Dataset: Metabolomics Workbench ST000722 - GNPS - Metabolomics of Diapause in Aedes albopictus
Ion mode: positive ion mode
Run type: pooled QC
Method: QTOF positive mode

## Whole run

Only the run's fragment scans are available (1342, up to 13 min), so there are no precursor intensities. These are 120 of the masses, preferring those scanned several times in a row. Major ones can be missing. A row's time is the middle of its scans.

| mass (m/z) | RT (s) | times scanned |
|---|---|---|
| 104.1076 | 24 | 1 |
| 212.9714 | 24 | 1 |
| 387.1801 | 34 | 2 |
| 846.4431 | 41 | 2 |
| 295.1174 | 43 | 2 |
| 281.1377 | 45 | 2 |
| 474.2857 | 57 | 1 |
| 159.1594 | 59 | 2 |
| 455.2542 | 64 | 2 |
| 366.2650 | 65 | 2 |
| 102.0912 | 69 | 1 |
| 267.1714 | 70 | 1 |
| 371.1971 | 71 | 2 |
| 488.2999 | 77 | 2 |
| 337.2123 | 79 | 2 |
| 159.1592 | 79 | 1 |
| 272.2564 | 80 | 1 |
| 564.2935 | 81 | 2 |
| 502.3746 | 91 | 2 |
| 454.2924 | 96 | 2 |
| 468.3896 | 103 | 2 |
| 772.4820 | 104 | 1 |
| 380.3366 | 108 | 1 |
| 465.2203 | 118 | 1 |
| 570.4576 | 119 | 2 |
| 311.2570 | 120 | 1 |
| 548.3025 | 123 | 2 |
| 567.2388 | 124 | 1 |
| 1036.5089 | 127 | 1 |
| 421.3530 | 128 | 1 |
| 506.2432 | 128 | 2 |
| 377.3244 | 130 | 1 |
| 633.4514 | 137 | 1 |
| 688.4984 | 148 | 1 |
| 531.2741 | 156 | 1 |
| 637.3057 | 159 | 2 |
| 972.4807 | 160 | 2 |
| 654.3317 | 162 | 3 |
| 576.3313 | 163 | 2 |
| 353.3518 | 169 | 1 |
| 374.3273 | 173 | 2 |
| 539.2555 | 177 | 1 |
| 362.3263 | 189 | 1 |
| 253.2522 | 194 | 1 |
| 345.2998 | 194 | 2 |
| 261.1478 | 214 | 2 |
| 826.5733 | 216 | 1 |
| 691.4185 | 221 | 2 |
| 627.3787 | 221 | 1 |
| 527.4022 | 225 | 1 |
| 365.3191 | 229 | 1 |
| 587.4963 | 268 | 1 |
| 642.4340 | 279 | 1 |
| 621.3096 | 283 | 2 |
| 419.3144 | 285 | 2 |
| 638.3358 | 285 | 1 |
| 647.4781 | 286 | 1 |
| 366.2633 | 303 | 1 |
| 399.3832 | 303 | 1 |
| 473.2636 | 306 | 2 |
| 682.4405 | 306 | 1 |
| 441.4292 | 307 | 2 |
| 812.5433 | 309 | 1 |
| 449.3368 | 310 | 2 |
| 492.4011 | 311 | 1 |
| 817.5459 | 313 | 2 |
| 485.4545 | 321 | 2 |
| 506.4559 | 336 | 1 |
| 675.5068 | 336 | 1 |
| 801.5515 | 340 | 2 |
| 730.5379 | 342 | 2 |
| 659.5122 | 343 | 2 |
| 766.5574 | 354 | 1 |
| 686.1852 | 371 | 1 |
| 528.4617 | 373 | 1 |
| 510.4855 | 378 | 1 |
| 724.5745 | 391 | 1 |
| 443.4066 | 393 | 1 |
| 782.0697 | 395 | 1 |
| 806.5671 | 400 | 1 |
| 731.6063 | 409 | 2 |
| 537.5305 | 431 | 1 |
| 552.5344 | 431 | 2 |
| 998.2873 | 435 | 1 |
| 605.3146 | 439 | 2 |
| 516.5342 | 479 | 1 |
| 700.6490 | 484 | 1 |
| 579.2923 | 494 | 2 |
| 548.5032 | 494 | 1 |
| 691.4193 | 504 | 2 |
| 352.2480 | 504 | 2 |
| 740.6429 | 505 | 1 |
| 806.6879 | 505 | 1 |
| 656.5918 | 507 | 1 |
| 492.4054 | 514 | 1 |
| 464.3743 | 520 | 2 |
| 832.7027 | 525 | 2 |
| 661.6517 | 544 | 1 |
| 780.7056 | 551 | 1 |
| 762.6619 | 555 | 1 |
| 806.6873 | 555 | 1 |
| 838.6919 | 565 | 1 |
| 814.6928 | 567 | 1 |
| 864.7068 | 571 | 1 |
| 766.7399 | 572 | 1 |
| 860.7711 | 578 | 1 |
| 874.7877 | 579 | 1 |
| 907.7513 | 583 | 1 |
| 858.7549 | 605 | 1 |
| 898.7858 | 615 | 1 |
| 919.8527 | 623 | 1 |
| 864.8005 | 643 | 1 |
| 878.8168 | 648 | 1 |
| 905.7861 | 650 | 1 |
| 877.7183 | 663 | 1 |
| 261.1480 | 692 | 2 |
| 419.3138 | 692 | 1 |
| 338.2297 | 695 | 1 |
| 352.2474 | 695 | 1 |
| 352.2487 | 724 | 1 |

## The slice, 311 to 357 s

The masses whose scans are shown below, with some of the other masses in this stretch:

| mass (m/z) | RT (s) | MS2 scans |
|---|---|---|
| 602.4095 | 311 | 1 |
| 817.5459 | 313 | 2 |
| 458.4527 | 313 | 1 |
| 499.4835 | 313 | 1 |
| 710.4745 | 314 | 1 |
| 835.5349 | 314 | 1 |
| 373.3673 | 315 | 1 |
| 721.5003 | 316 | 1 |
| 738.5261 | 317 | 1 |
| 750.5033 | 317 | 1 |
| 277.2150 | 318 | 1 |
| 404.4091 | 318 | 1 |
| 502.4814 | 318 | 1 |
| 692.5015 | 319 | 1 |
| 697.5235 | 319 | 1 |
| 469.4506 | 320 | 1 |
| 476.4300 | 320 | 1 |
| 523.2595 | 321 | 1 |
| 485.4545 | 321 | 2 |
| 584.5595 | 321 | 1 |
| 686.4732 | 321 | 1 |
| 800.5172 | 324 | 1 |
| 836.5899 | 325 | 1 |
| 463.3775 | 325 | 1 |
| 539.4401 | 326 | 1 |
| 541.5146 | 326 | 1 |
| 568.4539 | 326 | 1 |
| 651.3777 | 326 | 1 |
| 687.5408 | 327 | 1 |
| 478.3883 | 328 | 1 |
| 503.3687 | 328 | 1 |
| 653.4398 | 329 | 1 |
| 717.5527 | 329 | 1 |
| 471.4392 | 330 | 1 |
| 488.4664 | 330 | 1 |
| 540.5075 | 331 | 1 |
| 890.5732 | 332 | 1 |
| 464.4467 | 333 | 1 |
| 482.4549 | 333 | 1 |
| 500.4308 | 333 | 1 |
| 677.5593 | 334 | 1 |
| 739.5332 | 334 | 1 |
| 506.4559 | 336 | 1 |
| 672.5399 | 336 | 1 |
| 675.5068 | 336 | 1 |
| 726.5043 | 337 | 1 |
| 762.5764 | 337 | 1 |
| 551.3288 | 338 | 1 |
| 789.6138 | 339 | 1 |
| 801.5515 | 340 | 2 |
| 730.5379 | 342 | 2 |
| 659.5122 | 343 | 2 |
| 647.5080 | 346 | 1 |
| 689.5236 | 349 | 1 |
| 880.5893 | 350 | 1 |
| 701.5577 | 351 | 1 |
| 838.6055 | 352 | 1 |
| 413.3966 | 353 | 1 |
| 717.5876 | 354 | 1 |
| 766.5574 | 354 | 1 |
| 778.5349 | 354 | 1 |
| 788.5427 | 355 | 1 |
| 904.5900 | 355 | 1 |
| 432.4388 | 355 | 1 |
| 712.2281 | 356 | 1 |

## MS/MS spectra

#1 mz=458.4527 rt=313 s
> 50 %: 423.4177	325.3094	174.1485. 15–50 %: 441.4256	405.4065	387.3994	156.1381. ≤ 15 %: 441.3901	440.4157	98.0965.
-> Neutral losses: NH3 to 441.4256, H2O + NH3 to 423.4177. By mass alone: 98.0965 C6H12N+.

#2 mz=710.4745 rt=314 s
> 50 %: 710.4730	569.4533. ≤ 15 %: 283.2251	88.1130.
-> PE 34:5, C39H68NO8P, [M+H]+; phosphatidylethanolamine by its class-specific fragments. Sum composition; the individual chains are not resolved.
Peak formulas, by exact mass: 88.1130 C5H14N+; 283.2251 C17H31O3+; 710.4730 precursor

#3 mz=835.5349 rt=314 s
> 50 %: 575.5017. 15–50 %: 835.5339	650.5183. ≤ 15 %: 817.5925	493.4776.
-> Likely formula C43H79O13P ([M+H]+, ion C43H80O13P+). (p = 0.75). Class: Glycerophospholipids.
Peak formulas, by exact mass: 493.4776 C36H61+; 575.5017 C37H67O4+; 835.5339 precursor

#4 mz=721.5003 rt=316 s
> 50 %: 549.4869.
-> Tentative composition C38H74O10P+.
Peak formulas, by exact mass: 549.4869 C35H65O4+

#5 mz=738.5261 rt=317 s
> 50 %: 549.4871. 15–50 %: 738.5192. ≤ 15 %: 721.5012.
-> Likely formula C38H73O10P ([M+NH4]+, ion C38H77NO10P+). (p = 0.94). Class: Glycerophospholipids.
Peak formulas, by exact mass: 549.4871 C35H65O4+; 721.5012 C38H74O10P+ loss of NH3; 738.5192 precursor

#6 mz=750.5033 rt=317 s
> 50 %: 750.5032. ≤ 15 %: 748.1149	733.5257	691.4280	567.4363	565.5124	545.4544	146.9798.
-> Likely formula C40H74NO8P ([M+Na]+, ion C40H74NNaO8P+). (p = 0.97). Class: Glycerophospholipids.
Peak formulas, by exact mass: 691.4280 C37H65NaO8P+ loss of C3H9N; 750.5032 precursor

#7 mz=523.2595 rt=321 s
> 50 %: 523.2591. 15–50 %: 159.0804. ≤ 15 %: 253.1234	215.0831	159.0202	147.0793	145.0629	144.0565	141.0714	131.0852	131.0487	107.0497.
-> By mass alone: 131.0852 C10H11+, 107.0497 C7H7O+.

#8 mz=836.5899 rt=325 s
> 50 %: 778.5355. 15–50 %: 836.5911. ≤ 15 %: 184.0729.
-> Tentatively the lipid Hex2Cer 32:1;O2 (C44H83NO13, [M+H]+). What was isolated is the M+2 isotope of that ion. (p = 0.56)

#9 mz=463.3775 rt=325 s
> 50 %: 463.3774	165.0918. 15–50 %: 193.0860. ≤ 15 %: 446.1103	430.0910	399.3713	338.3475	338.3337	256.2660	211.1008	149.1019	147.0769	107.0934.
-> By mass alone: 165.0918 C10H13O2+. Candidate ion formulas, none certain: C29H51O4+ 0.29.

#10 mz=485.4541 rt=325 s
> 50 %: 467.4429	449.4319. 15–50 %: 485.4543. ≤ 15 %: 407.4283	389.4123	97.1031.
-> Neutral losses: H2O to 467.4429, 2 H2O to 449.4319.

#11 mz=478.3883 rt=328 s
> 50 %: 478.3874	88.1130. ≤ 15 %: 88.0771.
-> Tentative composition C29H52NO4+. (p = 0.87).
Peak formulas, by exact mass: 88.1130 C5H14N+; 478.3874 precursor

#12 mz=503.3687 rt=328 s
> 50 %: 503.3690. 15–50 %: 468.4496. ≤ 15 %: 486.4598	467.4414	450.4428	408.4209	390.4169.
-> The ion is C29H52NaO5+. This ion alone may not settle the call.

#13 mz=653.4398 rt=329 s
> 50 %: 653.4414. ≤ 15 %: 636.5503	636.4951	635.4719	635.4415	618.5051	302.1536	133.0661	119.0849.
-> Tentative composition C40H61O7+. This ion alone may not settle the call.

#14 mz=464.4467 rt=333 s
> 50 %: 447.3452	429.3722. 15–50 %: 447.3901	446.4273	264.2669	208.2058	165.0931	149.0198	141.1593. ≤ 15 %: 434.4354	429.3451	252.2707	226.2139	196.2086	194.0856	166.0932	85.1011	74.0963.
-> Neutral losses: CH2O to 434.4354. By mass alone: 85.1011 C6H13+, 74.0963 C4H12N+.

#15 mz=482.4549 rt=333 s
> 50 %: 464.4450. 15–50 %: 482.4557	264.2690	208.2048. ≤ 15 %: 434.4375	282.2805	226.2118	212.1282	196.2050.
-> Tentatively the lipid Cer 30:1;O2 (C30H59NO3, [M+H]+). (p = 0.69).
Peak formulas, by exact mass: 196.2050 C13H26N+; 208.2048 C14H26N+; 264.2690 C18H34N+; 282.2805 C18H36NO+; 434.4375 C29H56NO+ loss of CH4O2; 464.4450 C30H58NO2+ loss of H2O; 482.4557 precursor

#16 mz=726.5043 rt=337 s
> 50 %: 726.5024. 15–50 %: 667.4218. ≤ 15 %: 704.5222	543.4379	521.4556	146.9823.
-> The ion is C38H74NNaO8P+. (p = 0.98). Class: Glycerophospholipids.
Peak formulas, by exact mass: 146.9823 C2H5NaO4P+; 726.5024 precursor

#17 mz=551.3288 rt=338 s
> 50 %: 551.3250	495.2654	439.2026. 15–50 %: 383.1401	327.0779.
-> Tentatively bis(2,4-ditert-butylphenyl) phenyl phosphate, CC(C)(C)c1ccc(OP(=O)(Oc2ccccc2)Oc2ccc(C(C)(C)C)cc2C(C)(C)C)c(C(C)(C)C)c1 (C34H47O4P, [M+H]+). (p = 0.55). Class: Organic phosphoric acids and derivatives.
Peak formulas, by exact mass: 327.0779 C18H16O4P+; 383.1401 C22H24O4P+; 439.2026 C26H32O4P+; 495.2654 C30H40O4P+ loss of C4H8; 551.3250 precursor
Ranked candidates for C34H47O4P [M+H]+: bis(2,4-ditert-butylphenyl) phenyl phosphate, CC(C)(C)c1ccc(OP(=O)(Oc2ccccc2)Oc2ccc(C(C)(C)C)cc2C(C)(C)C)c(C(C)(C)C)c1, p=0.55; other, p=0.45

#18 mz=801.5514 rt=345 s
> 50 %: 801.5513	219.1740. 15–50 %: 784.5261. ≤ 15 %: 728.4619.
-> Tentatively Irganox 3114, CC(C)(C)c1cc(Cn2c(=O)n(Cc3cc(C(C)(C)C)c(O)c(C(C)(C)C)c3)c(=O)n(Cc3cc(C(C)(C)C)c(O)c(C(C)(C)C)c3)c2=O)cc(C(C)(C)C)c1O (C48H69N3O6, [M+NH4]+). (p = 0.66). Class: Benzene and substituted derivatives.
Peak formulas, by exact mass: 219.1740 C15H23O+; 728.4619 C44H62N3O6+ loss of C4H11N; 784.5261 C48H70N3O6+ loss of NH3; 801.5513 precursor
Ranked candidates for C48H69N3O6 [M+NH4]+: Irganox 3114, CC(C)(C)c1cc(Cn2c(=O)n(Cc3cc(C(C)(C)C)c(O)c(C(C)(C)C)c3)c(=O)n(Cc3cc(C(C)(C)C)c(O)c(C(C)(C)C)c3)c2=O)cc(C(C)(C)C)c1O, p=0.66; other, p=0.34

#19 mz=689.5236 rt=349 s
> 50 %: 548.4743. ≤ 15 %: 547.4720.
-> Candidate ion formulas, none certain: C37H74N2O7P+ 0.20.

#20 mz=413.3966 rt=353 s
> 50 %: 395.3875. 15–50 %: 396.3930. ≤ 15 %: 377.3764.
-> Tentative composition C26H53O3+. (p = 0.62).
Peak formulas, by exact mass: 377.3764 C26H49O+ loss of 2 H2O; 395.3875 C26H51O2+ loss of H2O

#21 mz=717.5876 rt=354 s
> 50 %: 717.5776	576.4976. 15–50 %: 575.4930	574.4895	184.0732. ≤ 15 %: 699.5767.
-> Candidate ion formulas, none certain: C40H82N2O6P+ 0.50. If right, neutral C40H81N2O6P, [M+H]+. If C40H82N2O6P+: fragments: 699.5767 C40H80N2O5P+, 184.0732 C5H15NO4P+.

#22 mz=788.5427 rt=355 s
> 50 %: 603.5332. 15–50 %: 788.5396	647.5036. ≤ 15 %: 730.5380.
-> [M+H]+ of PS 36:2, C42H78NO10P (rule-based lipid annotation). Only the total of carbons and double bonds is known.
Peak formulas, by exact mass: 603.5332 C39H71O4+; 730.5380 C40H77NO8P+ loss of C2H2O2; 788.5396 precursor

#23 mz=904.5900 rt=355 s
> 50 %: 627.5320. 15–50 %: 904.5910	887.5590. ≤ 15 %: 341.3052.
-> Likely formula C47H83O13P ([M+NH4]+, ion C47H87NO13P+). (p = 0.99). Class: Glycerophospholipids.
Peak formulas, by exact mass: 341.3052 C21H41O3+; 627.5320 C41H71O4+; 887.5590 C47H84O13P+ loss of NH3; 904.5910 precursor

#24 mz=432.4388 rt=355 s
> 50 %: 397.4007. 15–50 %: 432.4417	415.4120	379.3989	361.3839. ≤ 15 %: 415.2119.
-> Neutral losses: NH3 to 415.4120, H2O + NH3 to 397.4007.

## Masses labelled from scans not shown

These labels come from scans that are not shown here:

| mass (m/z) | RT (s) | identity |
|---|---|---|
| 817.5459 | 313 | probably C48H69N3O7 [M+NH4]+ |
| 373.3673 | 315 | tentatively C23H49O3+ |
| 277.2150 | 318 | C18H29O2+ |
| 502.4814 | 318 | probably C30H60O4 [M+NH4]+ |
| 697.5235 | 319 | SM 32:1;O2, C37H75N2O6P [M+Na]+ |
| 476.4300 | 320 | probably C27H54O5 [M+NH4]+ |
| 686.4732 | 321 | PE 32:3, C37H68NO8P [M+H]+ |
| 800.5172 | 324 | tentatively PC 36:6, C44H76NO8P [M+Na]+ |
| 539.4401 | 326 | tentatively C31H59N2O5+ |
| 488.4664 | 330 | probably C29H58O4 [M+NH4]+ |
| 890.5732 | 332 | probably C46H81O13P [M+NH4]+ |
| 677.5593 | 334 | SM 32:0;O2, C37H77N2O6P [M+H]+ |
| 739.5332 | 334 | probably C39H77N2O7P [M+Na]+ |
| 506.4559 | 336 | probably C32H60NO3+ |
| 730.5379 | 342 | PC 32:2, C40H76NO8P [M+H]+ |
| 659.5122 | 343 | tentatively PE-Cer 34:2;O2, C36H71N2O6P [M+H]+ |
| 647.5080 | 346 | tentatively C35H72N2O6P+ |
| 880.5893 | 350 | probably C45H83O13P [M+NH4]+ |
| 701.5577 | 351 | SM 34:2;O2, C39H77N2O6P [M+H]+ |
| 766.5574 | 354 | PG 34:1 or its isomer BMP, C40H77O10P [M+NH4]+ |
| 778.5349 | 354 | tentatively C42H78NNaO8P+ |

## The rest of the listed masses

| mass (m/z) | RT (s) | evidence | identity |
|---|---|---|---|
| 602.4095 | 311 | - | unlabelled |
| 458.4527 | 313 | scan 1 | unlabelled |
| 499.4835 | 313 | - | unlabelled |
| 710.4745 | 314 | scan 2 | PE 34:5, C39H68NO8P [M+H]+ |
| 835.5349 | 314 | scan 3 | probably C43H79O13P [M+H]+ |
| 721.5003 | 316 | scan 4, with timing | probably [M+H]+ of the molecule that gives 738.5261 (C38H73O10P) |
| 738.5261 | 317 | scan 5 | probably C38H73O10P [M+NH4]+ |
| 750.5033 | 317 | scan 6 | probably C40H74NO8P [M+Na]+ |
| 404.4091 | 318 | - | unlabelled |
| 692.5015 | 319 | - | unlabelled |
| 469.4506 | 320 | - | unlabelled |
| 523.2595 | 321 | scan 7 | unlabelled |
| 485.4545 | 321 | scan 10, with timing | probably [M+H]+ of the molecule that gives 502.4814 (C30H60O4) |
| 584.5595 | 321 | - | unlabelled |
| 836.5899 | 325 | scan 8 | perhaps an isotope peak of C44H84NO13+ |
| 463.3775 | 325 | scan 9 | unlabelled |
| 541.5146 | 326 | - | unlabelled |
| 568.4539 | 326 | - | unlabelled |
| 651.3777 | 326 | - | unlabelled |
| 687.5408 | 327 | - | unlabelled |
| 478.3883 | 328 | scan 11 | tentatively C29H52NO4+ |
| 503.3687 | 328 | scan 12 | probably C29H52NaO5+ |
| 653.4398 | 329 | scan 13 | tentatively C40H61O7+ |
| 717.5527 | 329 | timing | probably [M+H]+ of the molecule that gives 739.5332 (C39H77N2O7P) |
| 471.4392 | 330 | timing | probably [M+H]+ of the molecule that gives 488.4664 (C29H58O4) |
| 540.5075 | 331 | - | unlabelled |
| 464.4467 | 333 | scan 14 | unlabelled |
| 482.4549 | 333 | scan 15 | tentatively Cer 30:1;O2, C30H59NO3 [M+H]+ |
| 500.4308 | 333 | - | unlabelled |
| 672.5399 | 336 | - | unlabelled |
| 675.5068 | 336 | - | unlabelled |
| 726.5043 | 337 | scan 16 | C38H74NNaO8P+ |
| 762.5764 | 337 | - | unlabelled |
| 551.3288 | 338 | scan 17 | tentatively bis(2,4-ditert-butylphenyl) phenyl phosphate, C34H47O4P [M+H]+, usually a lab contaminant |
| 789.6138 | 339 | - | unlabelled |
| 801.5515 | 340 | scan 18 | tentatively Irganox 3114, C48H69N3O6 [M+NH4]+, usually a lab contaminant |
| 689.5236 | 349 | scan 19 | unlabelled |
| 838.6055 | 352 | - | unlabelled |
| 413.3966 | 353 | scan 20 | tentatively C26H53O3+ |
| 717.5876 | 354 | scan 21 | unlabelled |
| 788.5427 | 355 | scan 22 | PS 36:2, C42H78NO10P [M+H]+ |
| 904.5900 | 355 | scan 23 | probably C47H83O13P [M+NH4]+ |
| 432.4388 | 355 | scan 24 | unlabelled |
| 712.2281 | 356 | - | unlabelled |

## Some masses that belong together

- At 317 s, 2 masses probably come from one molecule, C38H73O10P: 738.5261 [M+NH4]+ and 721.5003 [M+H]+.
- At 318 s, 2 masses probably come from one molecule, C30H60O4: 502.4814 [M+NH4]+ and 485.4545 [M+H]+.
- At 330 s, 2 masses probably come from one molecule, C29H58O4: 488.4664 [M+NH4]+ and 471.4392 [M+H]+.
- At 334 s, 2 masses probably come from one molecule, C39H77N2O7P: 739.5332 [M+Na]+ and 717.5527 [M+H]+.